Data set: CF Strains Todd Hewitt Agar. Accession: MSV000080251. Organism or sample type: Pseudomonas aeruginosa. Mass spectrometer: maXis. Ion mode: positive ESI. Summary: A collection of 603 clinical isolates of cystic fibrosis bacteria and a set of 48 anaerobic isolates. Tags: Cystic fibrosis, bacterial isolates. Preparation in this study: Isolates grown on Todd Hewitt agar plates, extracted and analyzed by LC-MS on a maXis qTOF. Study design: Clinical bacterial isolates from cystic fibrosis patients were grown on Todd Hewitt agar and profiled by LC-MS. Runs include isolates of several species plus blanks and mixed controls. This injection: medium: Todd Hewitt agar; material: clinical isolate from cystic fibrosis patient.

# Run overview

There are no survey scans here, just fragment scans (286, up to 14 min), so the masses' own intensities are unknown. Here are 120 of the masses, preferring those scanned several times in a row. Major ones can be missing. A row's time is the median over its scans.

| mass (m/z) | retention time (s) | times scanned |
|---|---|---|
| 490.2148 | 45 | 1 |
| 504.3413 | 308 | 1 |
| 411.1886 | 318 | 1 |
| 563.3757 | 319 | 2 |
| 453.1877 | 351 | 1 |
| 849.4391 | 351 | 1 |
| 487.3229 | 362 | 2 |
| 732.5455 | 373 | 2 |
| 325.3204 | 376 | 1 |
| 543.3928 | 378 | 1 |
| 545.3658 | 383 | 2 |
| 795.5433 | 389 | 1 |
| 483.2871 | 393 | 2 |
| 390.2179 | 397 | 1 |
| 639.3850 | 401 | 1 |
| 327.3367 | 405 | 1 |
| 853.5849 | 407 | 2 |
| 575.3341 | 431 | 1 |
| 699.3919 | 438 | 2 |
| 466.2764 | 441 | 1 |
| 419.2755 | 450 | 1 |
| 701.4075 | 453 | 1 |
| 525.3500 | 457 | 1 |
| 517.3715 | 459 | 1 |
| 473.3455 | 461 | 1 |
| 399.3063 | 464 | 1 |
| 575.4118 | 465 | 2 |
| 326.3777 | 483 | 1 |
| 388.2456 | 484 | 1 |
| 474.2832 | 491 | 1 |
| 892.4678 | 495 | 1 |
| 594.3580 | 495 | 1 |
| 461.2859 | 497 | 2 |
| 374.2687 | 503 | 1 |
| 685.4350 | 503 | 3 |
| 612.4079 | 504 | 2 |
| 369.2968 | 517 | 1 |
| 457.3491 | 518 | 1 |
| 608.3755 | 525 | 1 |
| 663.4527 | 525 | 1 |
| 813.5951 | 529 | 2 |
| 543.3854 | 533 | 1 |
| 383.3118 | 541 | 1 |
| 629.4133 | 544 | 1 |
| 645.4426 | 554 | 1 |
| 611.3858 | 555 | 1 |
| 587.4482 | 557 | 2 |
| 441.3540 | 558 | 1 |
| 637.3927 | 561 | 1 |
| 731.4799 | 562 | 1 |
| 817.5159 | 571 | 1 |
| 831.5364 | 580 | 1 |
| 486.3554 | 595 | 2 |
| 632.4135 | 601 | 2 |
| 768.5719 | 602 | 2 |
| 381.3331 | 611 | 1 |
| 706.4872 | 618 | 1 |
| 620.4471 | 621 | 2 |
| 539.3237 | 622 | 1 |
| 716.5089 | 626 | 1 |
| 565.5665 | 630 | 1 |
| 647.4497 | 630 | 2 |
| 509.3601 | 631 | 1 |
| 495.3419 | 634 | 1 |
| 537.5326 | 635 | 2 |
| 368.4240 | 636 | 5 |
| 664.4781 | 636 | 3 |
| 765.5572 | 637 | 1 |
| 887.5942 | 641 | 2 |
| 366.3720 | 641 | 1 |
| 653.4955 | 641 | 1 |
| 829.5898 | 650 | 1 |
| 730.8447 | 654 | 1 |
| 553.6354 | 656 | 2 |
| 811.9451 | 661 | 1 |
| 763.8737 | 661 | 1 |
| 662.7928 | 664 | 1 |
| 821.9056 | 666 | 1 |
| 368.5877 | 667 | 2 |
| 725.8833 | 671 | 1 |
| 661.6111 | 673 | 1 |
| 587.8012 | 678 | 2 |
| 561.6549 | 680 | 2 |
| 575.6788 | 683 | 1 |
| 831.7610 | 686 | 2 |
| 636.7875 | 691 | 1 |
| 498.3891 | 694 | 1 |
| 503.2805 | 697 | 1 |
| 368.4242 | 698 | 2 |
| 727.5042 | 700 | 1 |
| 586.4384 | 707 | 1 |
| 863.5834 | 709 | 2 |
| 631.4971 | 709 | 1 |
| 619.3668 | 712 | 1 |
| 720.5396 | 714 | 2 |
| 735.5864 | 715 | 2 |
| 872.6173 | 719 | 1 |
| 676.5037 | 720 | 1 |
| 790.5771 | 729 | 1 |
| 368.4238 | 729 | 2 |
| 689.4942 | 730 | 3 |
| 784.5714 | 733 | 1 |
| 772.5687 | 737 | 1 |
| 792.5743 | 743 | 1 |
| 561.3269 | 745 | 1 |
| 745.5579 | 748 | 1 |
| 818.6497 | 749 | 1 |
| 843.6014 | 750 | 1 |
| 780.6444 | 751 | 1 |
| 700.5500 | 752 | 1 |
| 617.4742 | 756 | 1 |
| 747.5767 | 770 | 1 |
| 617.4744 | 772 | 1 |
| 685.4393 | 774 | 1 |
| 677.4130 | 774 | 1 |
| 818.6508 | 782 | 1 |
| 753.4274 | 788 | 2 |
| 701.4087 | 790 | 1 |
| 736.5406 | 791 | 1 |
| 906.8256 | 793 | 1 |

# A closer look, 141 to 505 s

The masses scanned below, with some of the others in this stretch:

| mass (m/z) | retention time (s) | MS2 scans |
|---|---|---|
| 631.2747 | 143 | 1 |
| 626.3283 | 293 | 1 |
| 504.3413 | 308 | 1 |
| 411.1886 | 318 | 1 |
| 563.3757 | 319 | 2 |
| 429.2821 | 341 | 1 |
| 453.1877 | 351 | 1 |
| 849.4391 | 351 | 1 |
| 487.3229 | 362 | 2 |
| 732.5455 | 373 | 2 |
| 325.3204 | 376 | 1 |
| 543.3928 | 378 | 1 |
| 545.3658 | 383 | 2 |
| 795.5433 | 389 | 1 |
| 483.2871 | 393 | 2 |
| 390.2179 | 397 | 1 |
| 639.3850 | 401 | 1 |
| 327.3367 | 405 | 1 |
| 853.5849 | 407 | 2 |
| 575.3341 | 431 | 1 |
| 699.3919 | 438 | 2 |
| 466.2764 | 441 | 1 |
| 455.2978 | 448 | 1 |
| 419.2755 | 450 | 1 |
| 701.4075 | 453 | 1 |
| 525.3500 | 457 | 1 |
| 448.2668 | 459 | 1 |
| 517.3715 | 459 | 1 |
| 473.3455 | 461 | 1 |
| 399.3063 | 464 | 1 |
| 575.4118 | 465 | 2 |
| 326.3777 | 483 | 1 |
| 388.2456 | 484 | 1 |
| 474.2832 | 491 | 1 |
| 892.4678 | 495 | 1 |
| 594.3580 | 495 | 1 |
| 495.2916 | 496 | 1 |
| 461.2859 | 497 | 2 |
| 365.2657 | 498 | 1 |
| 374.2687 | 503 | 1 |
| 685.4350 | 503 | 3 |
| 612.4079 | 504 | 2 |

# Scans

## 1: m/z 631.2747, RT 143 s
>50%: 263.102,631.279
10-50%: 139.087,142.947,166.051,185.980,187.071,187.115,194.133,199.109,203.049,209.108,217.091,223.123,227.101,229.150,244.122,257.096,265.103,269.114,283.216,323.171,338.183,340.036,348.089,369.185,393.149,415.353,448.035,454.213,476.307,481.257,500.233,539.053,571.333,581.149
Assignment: C26H43N6O10S+; most likely C26H42N6O10S as [M+H]+. No structure assigned. This scan alone may not settle the call.
Ranked candidates for C26H42N6O10S [M+H]+: CS(=O)CCC(NC(=O)C1CCCN1C(=O)C(CCC(=O)O)NC(=O)C(CCCCN)NC(=O)C1CCC(=O)N1)C(=O)O (in silico) 19%; none of these 81%
Peaks: 139.087 C7H11N2O+; 187.115 C10H19OS+; 194.133 C7H20N3OS+; 227.101 C10H15N2O4+; 244.122 C9H18N5OS+; 283.216 C19H27N2+; 631.279 C26H43N6O10S+ (precursor)

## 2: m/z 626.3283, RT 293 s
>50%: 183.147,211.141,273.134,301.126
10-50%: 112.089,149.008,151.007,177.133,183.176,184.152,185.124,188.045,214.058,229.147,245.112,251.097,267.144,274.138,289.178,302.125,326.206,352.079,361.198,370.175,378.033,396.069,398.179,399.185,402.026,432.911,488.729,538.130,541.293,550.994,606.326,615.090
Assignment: C31H44N7O7+; most likely C31H43N7O7 as [M+H]+. No structure assigned. This scan alone may not settle the call.
Peaks: 188.045 C9H6N3O2+; 211.141 C6H19N4O4+; 251.097 C7H15N4O6+; 302.125 C14H16N5O3+; 370.175 C20H24N3O4+; 399.185 C17H27N4O7+

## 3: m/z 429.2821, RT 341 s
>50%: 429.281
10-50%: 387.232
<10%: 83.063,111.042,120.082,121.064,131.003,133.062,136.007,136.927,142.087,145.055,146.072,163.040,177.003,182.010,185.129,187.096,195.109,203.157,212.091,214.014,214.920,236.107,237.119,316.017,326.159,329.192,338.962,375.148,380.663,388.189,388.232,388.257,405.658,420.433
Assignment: Neutral losses: C3H6 to 387.232. Small ions: 120.082 C8H10N+. Possible markers: 120.082 (phenylalanine immonium).

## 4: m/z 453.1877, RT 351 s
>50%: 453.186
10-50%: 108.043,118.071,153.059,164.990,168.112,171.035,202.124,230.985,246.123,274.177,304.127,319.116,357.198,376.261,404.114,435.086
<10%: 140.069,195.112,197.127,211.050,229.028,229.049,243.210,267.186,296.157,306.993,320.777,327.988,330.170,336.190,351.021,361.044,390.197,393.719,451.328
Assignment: Ion formula probably C24H30NaO7+. This ion alone may not settle the call.

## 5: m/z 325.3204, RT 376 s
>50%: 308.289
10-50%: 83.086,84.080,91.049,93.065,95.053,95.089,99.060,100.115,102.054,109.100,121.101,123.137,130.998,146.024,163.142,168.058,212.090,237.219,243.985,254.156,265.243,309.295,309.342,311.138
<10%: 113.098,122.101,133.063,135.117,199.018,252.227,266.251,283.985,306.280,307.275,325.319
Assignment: C20H41N2O+; most likely C20H40N2O as [M+H]+. No structure assigned. Much of the strong signal is not assigned to this ion.

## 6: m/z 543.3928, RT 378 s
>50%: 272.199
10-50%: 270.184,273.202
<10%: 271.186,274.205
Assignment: Ion formula probably C36H51N2O2+.
Peaks: 270.184 C18H24NO+; 272.199 C18H26NO+

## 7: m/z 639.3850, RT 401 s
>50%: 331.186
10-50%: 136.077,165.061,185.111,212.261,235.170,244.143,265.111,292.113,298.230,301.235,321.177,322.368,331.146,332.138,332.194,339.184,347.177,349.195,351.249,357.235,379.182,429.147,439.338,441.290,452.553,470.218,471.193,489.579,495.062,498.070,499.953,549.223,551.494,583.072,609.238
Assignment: Ion formula probably C36H56NaO8+.
Peaks: 235.170 C15H23O2+; 301.235 C17H33O4+; 351.249 C19H36NaO4+; 429.147 C21H26NaO8+

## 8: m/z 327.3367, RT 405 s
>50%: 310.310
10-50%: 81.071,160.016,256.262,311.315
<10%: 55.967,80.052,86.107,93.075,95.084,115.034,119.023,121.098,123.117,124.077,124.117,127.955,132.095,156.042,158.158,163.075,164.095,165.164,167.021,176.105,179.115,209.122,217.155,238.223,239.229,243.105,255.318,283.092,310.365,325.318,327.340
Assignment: C20H43N2O+; most likely C20H42N2O as [M+H]+. No structure assigned.
Ranked candidates for C20H42N2O [M+H]+: N-(2-aminoethyl)octadecanamide, CCCCCCCCCCCCCCCCCC(=O)NCCN 14%; palmitoylputrescine, CCCCCCCCCCCCCCCC(=O)NCCCCN 10%; 4-amino-N-hexadecylbutanamide, CCCCCCCCCCCCCCCCNC(=O)CCCN 3%; none of these 73%
Peaks: 81.071 C6H9+; 123.117 C9H15+; 165.164 C12H21+; 256.262 C16H34NO+ (C4H9N lost); 310.310 C20H40NO+ (NH3 lost)

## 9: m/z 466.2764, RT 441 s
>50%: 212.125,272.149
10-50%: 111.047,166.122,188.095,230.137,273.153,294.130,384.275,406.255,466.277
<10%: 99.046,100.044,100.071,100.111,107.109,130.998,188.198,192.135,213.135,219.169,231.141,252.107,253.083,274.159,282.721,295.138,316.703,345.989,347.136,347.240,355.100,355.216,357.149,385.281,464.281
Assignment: Neutral losses: C2H4O2 to 406.255. Small ions: 100.111 C6H14N+.

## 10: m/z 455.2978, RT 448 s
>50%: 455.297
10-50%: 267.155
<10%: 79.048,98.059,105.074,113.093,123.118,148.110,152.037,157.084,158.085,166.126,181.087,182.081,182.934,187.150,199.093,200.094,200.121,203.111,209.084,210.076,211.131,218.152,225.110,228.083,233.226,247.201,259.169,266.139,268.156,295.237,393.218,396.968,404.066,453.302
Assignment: Ion formula probably C23H44NaO7+. This scan alone may not settle the call.
Peaks: 123.118 C9H15+; 157.084 C6H14NaO3+; 199.093 C8H16NaO4+; 233.226 C17H29+; 247.201 C15H28NaO+; 267.155 C13H24NaO4+ (C10H20O3 lost); 455.297 C23H44NaO7+ (precursor)

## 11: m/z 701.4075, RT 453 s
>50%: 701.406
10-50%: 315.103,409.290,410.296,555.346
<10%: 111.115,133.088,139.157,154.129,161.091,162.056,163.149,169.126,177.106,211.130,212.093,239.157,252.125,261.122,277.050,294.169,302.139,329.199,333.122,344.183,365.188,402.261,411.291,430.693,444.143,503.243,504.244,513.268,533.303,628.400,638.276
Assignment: Tentatively CCCCCCCCCC(CC(=O)O)OC(=O)CC(CCCCCCC)OC1OC(C)C(O)C(O)C1OC1OC(C)C(O)C(O)C1O or a related isomer (C34H62O13, [M+Na]+). Class: Fatty Acyls. This scan alone may not settle the call.
Ranked candidates for C34H62O13 [M+Na]+: CCCCCCCCCC(CC(=O)O)OC(=O)CC(CCCCCCC)OC1OC(C)C(O)C(O)C1OC1OC(C)C(O)C(O)C1O 34%; none of these 66%
Peaks: 163.149 C12H19+; 211.130 C10H20NaO3+; 315.103 C12H20NaO8+; 409.290 C22H42NaO5+; 411.291 C20H43O8+; 513.268 C24H42NaO10+ (C10H20O3 lost); 555.346 C28H52NaO9+ (C6H10O4 lost); 701.406 C34H62NaO13+ (precursor)

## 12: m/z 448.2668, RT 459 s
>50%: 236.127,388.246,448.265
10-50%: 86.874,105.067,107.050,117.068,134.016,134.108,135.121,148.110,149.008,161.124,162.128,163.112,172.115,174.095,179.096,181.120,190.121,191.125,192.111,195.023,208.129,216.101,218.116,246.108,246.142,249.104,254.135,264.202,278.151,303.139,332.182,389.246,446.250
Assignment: Ion formula probably C23H39NNaO6+.
Peaks: 107.050 C7H7O+; 148.110 C8H15NNa+; 149.008 C4H5O6+; 162.128 C11H16N+; 163.112 C11H15O+; 181.120 C9H18NaO2+; 190.121 C12H16NO+; 208.129 C10H19NNaO2+; 236.127 C13H18NO3+; 246.108 C12H17NNaO3+; 254.135 C11H21NNaO4+ (C12H18O2 lost); 332.182 C17H27NNaO4+ (C6H12O2 lost); 388.246 C21H35NNaO4+ (C2H4O2 lost); 448.265 C23H39NNaO6+ (precursor)

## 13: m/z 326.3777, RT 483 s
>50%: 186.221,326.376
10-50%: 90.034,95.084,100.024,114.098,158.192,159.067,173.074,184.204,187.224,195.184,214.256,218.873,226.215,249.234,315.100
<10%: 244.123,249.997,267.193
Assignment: Didecyl-dimethylammonium, CCCCCCCCCC[N+](C)(C)CCCCCCCCCC or a close isomer (C22H48N, [M]+).

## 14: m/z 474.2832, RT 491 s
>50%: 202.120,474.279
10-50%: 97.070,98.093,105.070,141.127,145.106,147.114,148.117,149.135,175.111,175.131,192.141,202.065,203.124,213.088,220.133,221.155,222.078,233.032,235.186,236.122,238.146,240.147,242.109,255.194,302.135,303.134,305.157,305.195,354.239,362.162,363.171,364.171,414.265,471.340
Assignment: Small ions: 105.070 C8H9+.

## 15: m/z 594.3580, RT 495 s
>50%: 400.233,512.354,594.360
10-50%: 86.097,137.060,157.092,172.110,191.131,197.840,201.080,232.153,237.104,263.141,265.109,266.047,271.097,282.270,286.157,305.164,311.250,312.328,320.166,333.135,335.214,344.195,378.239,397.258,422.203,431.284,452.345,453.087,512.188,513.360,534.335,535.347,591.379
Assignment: Neutral losses: C2H4O2 to 534.335. Small ions: 86.097 C5H12N+. Possible markers: 86.097 (leucine or isoleucine immonium).

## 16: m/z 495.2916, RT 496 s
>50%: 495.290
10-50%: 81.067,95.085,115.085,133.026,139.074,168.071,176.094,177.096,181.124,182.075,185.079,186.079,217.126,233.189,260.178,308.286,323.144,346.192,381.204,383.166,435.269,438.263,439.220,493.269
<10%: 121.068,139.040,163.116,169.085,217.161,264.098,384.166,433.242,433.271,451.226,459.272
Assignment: Neutral losses: C2H4O2 to 435.269. Small ions: 115.085 C5H11N2O+, 95.085 C7H11+.

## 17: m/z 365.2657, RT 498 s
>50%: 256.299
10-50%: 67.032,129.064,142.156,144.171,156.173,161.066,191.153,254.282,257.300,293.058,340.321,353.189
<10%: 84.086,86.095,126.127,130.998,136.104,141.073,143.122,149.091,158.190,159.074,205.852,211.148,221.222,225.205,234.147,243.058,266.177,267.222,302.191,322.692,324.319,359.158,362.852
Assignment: Ion formula probably C22H37O4+. Possibly formed in the source. Much of the strong signal is not assigned to this ion.

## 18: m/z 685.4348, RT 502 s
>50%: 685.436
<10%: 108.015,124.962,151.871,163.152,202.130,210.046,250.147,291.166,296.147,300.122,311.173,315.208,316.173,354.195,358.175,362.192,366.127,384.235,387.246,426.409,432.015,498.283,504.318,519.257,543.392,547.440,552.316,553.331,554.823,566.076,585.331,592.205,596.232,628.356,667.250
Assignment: Composition C42H63NaO4P+; not identified further. This ion alone may not settle the call.

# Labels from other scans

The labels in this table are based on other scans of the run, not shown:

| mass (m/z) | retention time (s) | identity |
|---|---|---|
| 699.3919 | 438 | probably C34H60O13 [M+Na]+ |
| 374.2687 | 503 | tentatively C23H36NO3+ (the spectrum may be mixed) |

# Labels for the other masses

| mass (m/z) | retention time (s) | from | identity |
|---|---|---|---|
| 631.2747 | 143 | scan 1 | probably C26H42N6O10S [M+H]+ |
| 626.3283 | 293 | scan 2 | probably C31H43N7O7 [M+H]+ |
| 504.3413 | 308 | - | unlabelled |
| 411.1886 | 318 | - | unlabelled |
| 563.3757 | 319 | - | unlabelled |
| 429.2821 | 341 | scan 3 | unlabelled |
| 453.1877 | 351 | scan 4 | tentatively C24H30NaO7+ |
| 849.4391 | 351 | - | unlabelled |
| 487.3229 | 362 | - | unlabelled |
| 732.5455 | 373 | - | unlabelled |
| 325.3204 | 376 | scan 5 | probably C20H40N2O [M+H]+ (the spectrum may be mixed) |
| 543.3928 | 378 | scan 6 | tentatively C36H51N2O2+ |
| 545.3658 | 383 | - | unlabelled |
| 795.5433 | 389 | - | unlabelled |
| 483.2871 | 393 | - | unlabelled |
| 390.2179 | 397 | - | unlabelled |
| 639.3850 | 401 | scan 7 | tentatively C36H56NaO8+ |
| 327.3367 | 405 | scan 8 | probably C20H42N2O [M+H]+ |
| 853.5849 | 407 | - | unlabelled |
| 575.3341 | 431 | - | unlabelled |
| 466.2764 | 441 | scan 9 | unlabelled |
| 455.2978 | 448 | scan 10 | tentatively C23H44NaO7+ |
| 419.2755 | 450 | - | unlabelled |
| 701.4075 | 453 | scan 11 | tentatively CCCCCCCCCC(CC(=O)O)OC(=O)CC(CCCCCCC)OC1OC(C)C(O)C(O)C1OC1OC(C)C(O)C(O)C1O or an isomer, C34H62O13 [M+Na]+ |
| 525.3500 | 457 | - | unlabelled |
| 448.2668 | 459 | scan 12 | tentatively C23H39NNaO6+ |
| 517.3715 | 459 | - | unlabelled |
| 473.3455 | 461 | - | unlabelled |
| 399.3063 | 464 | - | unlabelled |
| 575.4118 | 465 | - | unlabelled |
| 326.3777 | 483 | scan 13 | likely Didecyl-dimethylammonium or an isomer, C22H48N [M]+, usually a lab contaminant |
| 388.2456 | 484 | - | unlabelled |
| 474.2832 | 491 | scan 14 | unlabelled |
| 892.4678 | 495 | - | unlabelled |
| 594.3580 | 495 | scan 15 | unlabelled |
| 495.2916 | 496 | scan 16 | unlabelled |
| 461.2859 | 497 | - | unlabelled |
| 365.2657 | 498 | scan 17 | tentatively C22H37O4+ (the spectrum may be mixed) |
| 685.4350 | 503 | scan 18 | probably C42H63NaO4P+ |
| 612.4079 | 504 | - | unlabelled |